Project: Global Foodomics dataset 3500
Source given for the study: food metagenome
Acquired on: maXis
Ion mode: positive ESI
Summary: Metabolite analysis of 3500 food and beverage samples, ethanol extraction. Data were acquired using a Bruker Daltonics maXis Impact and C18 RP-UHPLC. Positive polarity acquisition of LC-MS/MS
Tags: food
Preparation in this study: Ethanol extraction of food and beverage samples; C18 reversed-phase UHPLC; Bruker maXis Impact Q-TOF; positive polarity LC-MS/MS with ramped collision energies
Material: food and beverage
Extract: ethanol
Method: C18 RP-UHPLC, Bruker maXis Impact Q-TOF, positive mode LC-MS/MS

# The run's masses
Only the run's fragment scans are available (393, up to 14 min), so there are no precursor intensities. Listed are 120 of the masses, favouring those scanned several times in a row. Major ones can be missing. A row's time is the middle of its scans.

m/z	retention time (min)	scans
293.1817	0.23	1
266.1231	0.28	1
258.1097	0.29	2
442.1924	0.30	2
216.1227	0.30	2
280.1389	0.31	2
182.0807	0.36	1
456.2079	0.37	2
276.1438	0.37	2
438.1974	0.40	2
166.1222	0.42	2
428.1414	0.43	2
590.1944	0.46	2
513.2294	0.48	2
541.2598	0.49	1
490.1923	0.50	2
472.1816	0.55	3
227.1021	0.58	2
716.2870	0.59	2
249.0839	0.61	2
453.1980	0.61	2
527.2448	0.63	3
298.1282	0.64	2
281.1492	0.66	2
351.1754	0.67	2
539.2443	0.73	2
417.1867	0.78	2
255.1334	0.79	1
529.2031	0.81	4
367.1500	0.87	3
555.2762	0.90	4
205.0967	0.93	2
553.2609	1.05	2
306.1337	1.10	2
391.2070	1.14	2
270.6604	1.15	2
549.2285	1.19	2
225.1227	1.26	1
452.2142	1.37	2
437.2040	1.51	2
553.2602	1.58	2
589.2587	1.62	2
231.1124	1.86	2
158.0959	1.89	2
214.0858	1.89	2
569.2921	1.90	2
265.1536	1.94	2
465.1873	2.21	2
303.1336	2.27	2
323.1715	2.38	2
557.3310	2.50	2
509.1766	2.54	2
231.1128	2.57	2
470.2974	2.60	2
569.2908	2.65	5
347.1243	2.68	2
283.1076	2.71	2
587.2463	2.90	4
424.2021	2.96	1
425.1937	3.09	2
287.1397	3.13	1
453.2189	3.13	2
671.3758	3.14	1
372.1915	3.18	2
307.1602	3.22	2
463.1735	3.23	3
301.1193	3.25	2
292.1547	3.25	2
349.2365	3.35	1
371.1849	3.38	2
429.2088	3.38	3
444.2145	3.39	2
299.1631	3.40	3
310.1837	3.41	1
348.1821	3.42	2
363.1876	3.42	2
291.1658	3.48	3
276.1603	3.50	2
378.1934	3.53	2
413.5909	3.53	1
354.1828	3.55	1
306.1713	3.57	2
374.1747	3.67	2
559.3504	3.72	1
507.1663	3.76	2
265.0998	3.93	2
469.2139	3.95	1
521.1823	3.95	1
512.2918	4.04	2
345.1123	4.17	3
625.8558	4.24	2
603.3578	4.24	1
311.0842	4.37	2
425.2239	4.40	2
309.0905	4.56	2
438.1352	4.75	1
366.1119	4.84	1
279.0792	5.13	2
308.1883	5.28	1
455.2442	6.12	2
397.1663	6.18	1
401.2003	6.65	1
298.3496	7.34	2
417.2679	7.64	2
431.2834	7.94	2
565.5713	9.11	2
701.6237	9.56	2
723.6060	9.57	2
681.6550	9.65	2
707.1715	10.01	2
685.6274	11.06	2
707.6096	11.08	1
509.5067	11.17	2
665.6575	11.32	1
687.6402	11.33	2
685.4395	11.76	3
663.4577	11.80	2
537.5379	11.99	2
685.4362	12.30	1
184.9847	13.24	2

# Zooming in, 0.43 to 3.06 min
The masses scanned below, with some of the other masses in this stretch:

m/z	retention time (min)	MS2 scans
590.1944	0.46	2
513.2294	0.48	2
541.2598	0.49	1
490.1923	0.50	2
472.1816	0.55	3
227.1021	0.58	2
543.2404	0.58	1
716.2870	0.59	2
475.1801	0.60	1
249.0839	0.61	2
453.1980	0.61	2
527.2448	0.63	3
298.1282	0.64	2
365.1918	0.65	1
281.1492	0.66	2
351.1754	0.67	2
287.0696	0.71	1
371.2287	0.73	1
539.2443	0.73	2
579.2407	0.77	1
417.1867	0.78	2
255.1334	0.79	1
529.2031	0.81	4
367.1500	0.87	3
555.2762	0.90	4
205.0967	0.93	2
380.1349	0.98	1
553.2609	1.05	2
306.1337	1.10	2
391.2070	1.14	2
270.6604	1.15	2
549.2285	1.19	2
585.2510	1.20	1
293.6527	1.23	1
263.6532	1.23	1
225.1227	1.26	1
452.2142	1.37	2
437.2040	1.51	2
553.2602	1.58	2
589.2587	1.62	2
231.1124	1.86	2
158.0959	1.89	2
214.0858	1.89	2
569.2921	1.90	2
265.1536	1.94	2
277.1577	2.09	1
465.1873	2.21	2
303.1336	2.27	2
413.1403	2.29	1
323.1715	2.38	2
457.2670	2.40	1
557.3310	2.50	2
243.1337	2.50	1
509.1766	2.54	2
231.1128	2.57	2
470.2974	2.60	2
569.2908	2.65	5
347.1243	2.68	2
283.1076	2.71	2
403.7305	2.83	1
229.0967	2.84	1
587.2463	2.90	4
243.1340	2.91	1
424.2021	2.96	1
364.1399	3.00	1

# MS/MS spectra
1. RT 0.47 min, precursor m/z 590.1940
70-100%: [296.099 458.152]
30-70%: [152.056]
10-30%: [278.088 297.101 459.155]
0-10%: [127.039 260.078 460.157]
Neutral losses: C5H8O4 to 458.152.

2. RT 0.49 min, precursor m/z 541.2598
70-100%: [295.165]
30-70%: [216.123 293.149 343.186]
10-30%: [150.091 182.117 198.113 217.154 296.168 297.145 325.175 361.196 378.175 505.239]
Neutral losses: 2 H2O to 505.239, C6H12O6 to 361.196, C12H20O10 to 217.154. Candidate ion formulas, none certain: C22H41N2O13+ 0.38.

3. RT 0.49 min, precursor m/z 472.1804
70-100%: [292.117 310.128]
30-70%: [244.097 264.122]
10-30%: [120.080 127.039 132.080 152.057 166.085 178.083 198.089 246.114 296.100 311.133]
Neutral losses: C6H10O5 to 310.128, C6H12O6 to 292.117. Fragments with one fitting formula: 132.080 C9H10N+, 120.080 C8H10N+.

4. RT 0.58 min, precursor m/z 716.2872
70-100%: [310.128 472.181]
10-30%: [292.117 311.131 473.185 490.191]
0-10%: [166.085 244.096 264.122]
Candidate ion formulas, none certain: C43H42NO9+ 0.11.

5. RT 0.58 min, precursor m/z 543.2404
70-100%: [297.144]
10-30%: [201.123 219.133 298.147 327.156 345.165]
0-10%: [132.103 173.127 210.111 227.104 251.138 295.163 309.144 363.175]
Neutral losses: C12H20O10 to 219.133. Fragments with one fitting formula: 132.103 C6H14NO2+.

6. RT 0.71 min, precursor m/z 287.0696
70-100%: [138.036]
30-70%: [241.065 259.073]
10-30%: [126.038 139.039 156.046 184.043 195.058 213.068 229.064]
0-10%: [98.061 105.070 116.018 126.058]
Tentative composition C11H15N2O5S+.
Peak assignments: 98.061 C5H8NO+; 105.070 C8H9+; 126.038 C6H8NS+; 138.036 C7H8NS+; 156.046 C7H10NOS+; 184.043 C8H10NO2S+; 195.058 C9H11N2OS+ loss of C2H4O4; 213.068 C9H13N2O2S+ loss of C2H2O3; 229.064 C9H13N2O3S+ loss of C2H2O2; 241.065 C10H13N2O3S+ loss of CH2O2; 259.073 C10H15N2O4S+ loss of CO

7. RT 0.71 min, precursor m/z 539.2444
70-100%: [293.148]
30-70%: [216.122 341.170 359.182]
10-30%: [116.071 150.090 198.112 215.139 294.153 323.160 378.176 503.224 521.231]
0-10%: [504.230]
Ion C22H39N2O13+, likely [M+H]+ of C22H38N2O13; structure open.
Peak assignments: 116.071 C5H10NO2+; 198.112 C10H16NO3+; 215.139 C10H19N2O3+; 216.122 C10H18NO4+; 293.148 C15H21N2O4+; 341.170 C16H25N2O6+; 359.182 C16H27N2O7+; 378.176 C16H28NO9+; 503.224 C22H35N2O11+ loss of 2 H2O; 521.231 C22H37N2O12+ loss of H2O

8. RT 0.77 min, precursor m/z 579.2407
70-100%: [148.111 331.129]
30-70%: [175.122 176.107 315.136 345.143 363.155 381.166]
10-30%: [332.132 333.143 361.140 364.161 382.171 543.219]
Neutral losses: 2 H2O to 543.219.

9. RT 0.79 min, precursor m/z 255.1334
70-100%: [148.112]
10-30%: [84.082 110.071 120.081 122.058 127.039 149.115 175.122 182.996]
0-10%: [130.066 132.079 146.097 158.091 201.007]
Ion C12H19N2O4+, likely [M+H]+ of C12H18N2O4; structure open.
Peak assignments: 84.082 C5H10N+; 120.081 C8H10N+; 127.039 C6H7O3+; 130.066 C9H8N+; 146.097 C10H12N+; 148.112 C10H14N+; 175.122 C11H15N2+ loss of CH4O4

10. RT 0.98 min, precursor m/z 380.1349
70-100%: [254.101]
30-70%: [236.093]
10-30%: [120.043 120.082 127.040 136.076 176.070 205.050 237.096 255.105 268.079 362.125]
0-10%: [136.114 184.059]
Tentative composition C18H22NO8+.
Peak assignments: 127.040 C6H7O3+; 136.076 C8H10NO+; 176.070 C10H10NO2+; 184.059 C8H10NO4+; 205.050 C11H9O4+; 236.093 C12H14NO4+; 254.101 C12H16NO5+; 362.125 C18H20NO7+ loss of H2O

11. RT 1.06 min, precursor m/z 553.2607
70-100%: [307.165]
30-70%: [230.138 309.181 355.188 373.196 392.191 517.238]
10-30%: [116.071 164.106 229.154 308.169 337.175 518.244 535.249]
Tentative composition C23H41N2O13+.
Peak assignments: 116.071 C5H10NO2+; 164.106 C10H14NO+; 229.154 C11H21N2O3+; 230.138 C11H20NO4+; 309.181 C16H25N2O4+; 373.196 C17H29N2O7+; 392.191 C17H30NO9+; 517.238 C23H37N2O11+ loss of 2 H2O; 535.249 C23H39N2O12+ loss of H2O

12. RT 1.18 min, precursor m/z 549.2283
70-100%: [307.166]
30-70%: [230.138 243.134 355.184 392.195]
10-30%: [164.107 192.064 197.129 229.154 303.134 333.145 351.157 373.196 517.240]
Neutral losses: C6H8O6 to 373.196.

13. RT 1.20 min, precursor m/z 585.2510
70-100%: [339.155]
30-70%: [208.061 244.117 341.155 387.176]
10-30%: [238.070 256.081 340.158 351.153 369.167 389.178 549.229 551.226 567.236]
Ion C23H41N2O15+, likely [M+H]+ of C23H40N2O15; structure open.
Peak assignments: 208.061 C10H10NO4+; 238.070 C11H12NO5+; 244.117 C11H18NO5+; 256.081 C11H14NO6+; 341.155 C12H25N2O9+; 387.176 C17H27N2O8+; 549.229 C23H37N2O13+ loss of 2 H2O; 567.236 C23H39N2O14+ loss of H2O

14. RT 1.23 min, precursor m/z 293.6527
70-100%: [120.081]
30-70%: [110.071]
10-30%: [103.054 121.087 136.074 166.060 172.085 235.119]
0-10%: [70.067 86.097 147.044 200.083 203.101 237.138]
Fragments with one fitting formula: 86.097 C5H12N+.

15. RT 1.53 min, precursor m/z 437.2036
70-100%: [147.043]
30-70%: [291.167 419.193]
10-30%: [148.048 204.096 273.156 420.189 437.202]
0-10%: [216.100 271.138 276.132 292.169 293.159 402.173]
Tentative composition C20H29N4O7+.
Peak assignments: 147.043 C9H7O2+; 271.138 C11H19N4O4+; 273.156 C11H21N4O4+; 291.167 C11H23N4O5+; 419.193 C20H27N4O6+ loss of H2O; 437.202 C20H29N4O7+ precursor

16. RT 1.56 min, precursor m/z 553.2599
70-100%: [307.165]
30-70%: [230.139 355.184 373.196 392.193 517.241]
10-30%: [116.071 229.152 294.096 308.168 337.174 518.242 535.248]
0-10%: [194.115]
Tentative composition C23H41N2O13+.
Peak assignments: 116.071 C5H10NO2+; 230.139 C11H20NO4+; 294.096 C14H16NO6+; 355.184 C17H27N2O6+; 373.196 C17H29N2O7+; 392.193 C17H30NO9+; 517.241 C23H37N2O11+ loss of 2 H2O; 535.248 C23H39N2O12+ loss of H2O

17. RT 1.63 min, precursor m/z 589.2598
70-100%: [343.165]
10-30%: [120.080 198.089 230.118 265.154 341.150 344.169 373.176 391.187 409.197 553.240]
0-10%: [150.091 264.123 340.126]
Tentative composition C26H41N2O13+.
Peak assignments: 120.080 C8H10N+; 150.091 C9H12NO+; 198.089 C10H14O4+•; 230.118 C14H16NO2+; 264.123 C14H18NO4+; 265.154 C14H21N2O3+; 343.165 C16H25NO7+•; 391.187 C20H27N2O6+; 409.197 C20H29N2O7+; 553.240 C26H37N2O11+ loss of 2 H2O

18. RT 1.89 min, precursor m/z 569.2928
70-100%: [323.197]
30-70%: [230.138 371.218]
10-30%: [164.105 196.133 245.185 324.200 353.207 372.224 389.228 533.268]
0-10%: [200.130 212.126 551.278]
Neutral losses: C6H12O6 to 389.228, C12H20O10 to 245.185.

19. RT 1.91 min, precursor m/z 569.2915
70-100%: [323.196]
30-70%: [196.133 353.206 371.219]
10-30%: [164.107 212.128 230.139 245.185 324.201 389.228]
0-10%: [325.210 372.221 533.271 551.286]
Neutral losses: C6H12O6 to 389.228, C12H20O10 to 245.185.

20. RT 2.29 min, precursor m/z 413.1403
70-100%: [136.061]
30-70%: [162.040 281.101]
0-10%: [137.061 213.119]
Likely N6-Threonylcarbamoyladenosine, CC(O)C(NC(=O)Nc1ncnc2c1ncn2C1OC(CO)C(O)C1O)C(=O)O (C15H20N6O8, [M+H]+). Likely class: Purine nucleosides.
Chance of each structure for C15H20N6O8 [M+H]+: N6-Threonylcarbamoyladenosine, CC(O)C(NC(=O)Nc1ncnc2c1ncn2C1OC(CO)C(O)C1O)C(=O)O (0.75); none of these (0.25)

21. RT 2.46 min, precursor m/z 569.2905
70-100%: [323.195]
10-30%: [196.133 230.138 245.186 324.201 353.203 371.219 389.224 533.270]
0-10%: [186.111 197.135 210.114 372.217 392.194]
Neutral losses: 2 H2O to 533.270, C6H12O6 to 389.224, C12H20O10 to 245.186.

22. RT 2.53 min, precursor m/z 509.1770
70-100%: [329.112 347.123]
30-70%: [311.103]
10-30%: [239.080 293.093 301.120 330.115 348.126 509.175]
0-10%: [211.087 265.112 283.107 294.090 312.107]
Neutral losses: C6H10O5 to 347.123, C6H12O6 to 329.112.

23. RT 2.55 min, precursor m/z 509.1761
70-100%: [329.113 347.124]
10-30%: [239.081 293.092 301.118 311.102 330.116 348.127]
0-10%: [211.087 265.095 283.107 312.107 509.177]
Neutral losses: C6H10O5 to 347.124, C6H12O6 to 329.113.

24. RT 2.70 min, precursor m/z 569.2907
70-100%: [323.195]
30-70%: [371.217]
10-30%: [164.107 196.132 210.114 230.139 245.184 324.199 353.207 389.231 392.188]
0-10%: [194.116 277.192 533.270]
Neutral losses: C6H12O6 to 389.231, C12H20O10 to 245.184.

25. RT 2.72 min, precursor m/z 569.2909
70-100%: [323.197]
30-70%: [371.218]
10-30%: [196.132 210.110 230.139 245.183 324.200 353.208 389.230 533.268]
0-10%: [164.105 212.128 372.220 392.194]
Neutral losses: 2 H2O to 533.268, C6H12O6 to 389.230.

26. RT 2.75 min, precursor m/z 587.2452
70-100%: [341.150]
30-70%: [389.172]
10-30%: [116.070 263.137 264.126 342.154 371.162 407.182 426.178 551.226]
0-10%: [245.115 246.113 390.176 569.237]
Tentative composition C26H39N2O13+.
Peak assignments: 116.070 C5H10NO2+; 246.113 C14H16NO3+; 263.137 C14H19N2O3+; 264.126 C17H16N2O+•; 407.182 C20H27N2O7+; 426.178 C20H28NO9+; 551.226 C26H35N2O11+ loss of 2 H2O; 569.237 C26H37N2O12+ loss of H2O

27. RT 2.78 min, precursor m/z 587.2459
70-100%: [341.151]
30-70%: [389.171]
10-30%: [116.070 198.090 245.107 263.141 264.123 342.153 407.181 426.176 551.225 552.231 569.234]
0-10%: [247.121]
Tentative composition C26H39N2O13+.
Peak assignments: 116.070 C5H10NO2+; 198.090 C10H14O4+•; 245.107 C17H13N2+; 263.141 C14H19N2O3+; 264.123 C14H18NO4+; 389.171 C20H25N2O6+; 407.181 C20H27N2O7+; 426.176 C20H28NO9+; 551.225 C26H35N2O11+ loss of 2 H2O; 569.234 C26H37N2O12+ loss of H2O

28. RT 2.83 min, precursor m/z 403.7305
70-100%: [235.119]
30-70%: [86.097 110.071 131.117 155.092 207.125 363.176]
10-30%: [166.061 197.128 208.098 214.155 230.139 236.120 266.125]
Fragments with one fitting formula: 86.097 C5H12N+.

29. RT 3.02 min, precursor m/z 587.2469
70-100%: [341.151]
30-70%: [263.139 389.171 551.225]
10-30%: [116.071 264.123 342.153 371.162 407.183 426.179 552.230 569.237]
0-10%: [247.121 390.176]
Tentative composition C26H39N2O13+.
Peak assignments: 116.071 C5H10NO2+; 263.139 C14H19N2O3+; 264.123 C14H18NO4+; 389.171 C20H25N2O6+; 407.183 C20H27N2O7+; 551.225 C26H35N2O11+ loss of 2 H2O; 569.237 C26H37N2O12+ loss of H2O

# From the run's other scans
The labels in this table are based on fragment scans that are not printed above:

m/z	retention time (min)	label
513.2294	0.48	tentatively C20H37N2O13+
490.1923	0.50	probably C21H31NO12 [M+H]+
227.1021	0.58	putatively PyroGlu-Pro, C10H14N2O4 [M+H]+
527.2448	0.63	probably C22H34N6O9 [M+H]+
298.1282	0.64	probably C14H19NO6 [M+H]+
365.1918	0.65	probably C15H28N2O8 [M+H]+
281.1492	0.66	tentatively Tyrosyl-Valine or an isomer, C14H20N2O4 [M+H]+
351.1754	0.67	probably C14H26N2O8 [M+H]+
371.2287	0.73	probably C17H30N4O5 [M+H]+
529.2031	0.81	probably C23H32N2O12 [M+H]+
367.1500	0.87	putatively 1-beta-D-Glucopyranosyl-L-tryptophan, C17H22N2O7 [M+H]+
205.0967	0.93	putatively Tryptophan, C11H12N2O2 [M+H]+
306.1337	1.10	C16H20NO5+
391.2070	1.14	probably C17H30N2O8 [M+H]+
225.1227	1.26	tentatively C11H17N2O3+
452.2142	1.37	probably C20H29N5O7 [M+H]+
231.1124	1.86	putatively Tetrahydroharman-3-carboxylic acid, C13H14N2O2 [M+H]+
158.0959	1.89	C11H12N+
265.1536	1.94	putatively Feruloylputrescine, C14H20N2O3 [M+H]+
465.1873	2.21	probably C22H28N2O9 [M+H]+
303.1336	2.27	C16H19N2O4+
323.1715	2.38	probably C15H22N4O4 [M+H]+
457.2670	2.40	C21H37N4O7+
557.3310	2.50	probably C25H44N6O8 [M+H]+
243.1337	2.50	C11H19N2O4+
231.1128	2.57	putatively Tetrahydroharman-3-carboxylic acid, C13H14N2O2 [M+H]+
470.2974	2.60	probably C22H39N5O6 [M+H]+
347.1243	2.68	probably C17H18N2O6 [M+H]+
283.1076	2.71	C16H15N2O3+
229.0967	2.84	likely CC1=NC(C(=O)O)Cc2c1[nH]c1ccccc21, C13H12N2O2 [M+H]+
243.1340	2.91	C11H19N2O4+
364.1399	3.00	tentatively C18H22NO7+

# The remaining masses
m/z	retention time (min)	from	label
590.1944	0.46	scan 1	not assigned
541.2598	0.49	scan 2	not assigned
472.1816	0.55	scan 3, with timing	probably [M+H-H2O]+ of the molecule that gives 490.1923 (C21H31NO12)
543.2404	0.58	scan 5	not assigned
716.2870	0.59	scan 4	not assigned
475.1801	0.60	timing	probably [2M+Na]+ of the molecule that gives 227.1021 (putatively PyroGlu-Pro)
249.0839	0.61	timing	probably [M+Na]+ of the molecule that gives 227.1021 (putatively PyroGlu-Pro)
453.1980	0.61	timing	probably [2M+H]+ of the molecule that gives 227.1021 (putatively PyroGlu-Pro)
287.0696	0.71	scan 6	tentatively C11H15N2O5S+
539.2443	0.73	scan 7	probably C22H38N2O13 [M+H]+
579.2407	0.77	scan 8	not assigned
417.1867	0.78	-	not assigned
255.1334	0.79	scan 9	probably C12H18N2O4 [M+H]+
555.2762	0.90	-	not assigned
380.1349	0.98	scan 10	tentatively C18H22NO8+
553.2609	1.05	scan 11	tentatively C23H41N2O13+
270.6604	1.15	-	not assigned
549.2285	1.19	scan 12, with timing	probably [M+H-2H2O]+ of the molecule that gives 585.2510 (C23H40N2O15)
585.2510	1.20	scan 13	probably C23H40N2O15 [M+H]+
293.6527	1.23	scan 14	not assigned
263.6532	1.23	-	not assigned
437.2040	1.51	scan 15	tentatively C20H29N4O7+
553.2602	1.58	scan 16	tentatively C23H41N2O13+
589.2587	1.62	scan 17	tentatively C26H41N2O13+
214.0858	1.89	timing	probably [M+H-NH3]+ of the molecule that gives 231.1124 (putatively Tetrahydroharman-3-carboxylic acid)
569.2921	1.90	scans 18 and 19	not assigned
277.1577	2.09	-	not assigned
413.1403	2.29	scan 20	likely N6-Threonylcarbamoyladenosine, C15H20N6O8 [M+H]+
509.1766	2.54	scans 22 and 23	not assigned
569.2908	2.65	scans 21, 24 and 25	not assigned
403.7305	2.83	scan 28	not assigned
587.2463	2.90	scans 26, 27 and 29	tentatively C26H39N2O13+
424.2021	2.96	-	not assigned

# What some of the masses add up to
- At 0.50 min, 2 masses probably come from one molecule, C21H31NO12: 490.1923 [M+H]+ and 472.1816 [M+H-H2O]+.
- At 0.58 min, 4 masses probably come from one molecule, putatively PyroGlu-Pro (C10H14N2O4): 227.1021 [M+H]+, 249.0839 [M+Na]+, 453.1980 [2M+H]+ and 475.1801 [2M+Na]+.
- At 1.20 min, 2 masses probably come from one molecule, C23H40N2O15: 585.2510 [M+H]+ and 549.2285 [M+H-2H2O]+.
- At 1.86 min, 2 masses probably come from one molecule, putatively Tetrahydroharman-3-carboxylic acid (C13H14N2O2): 231.1124 [M+H]+ and 214.0858 [M+H-NH3]+.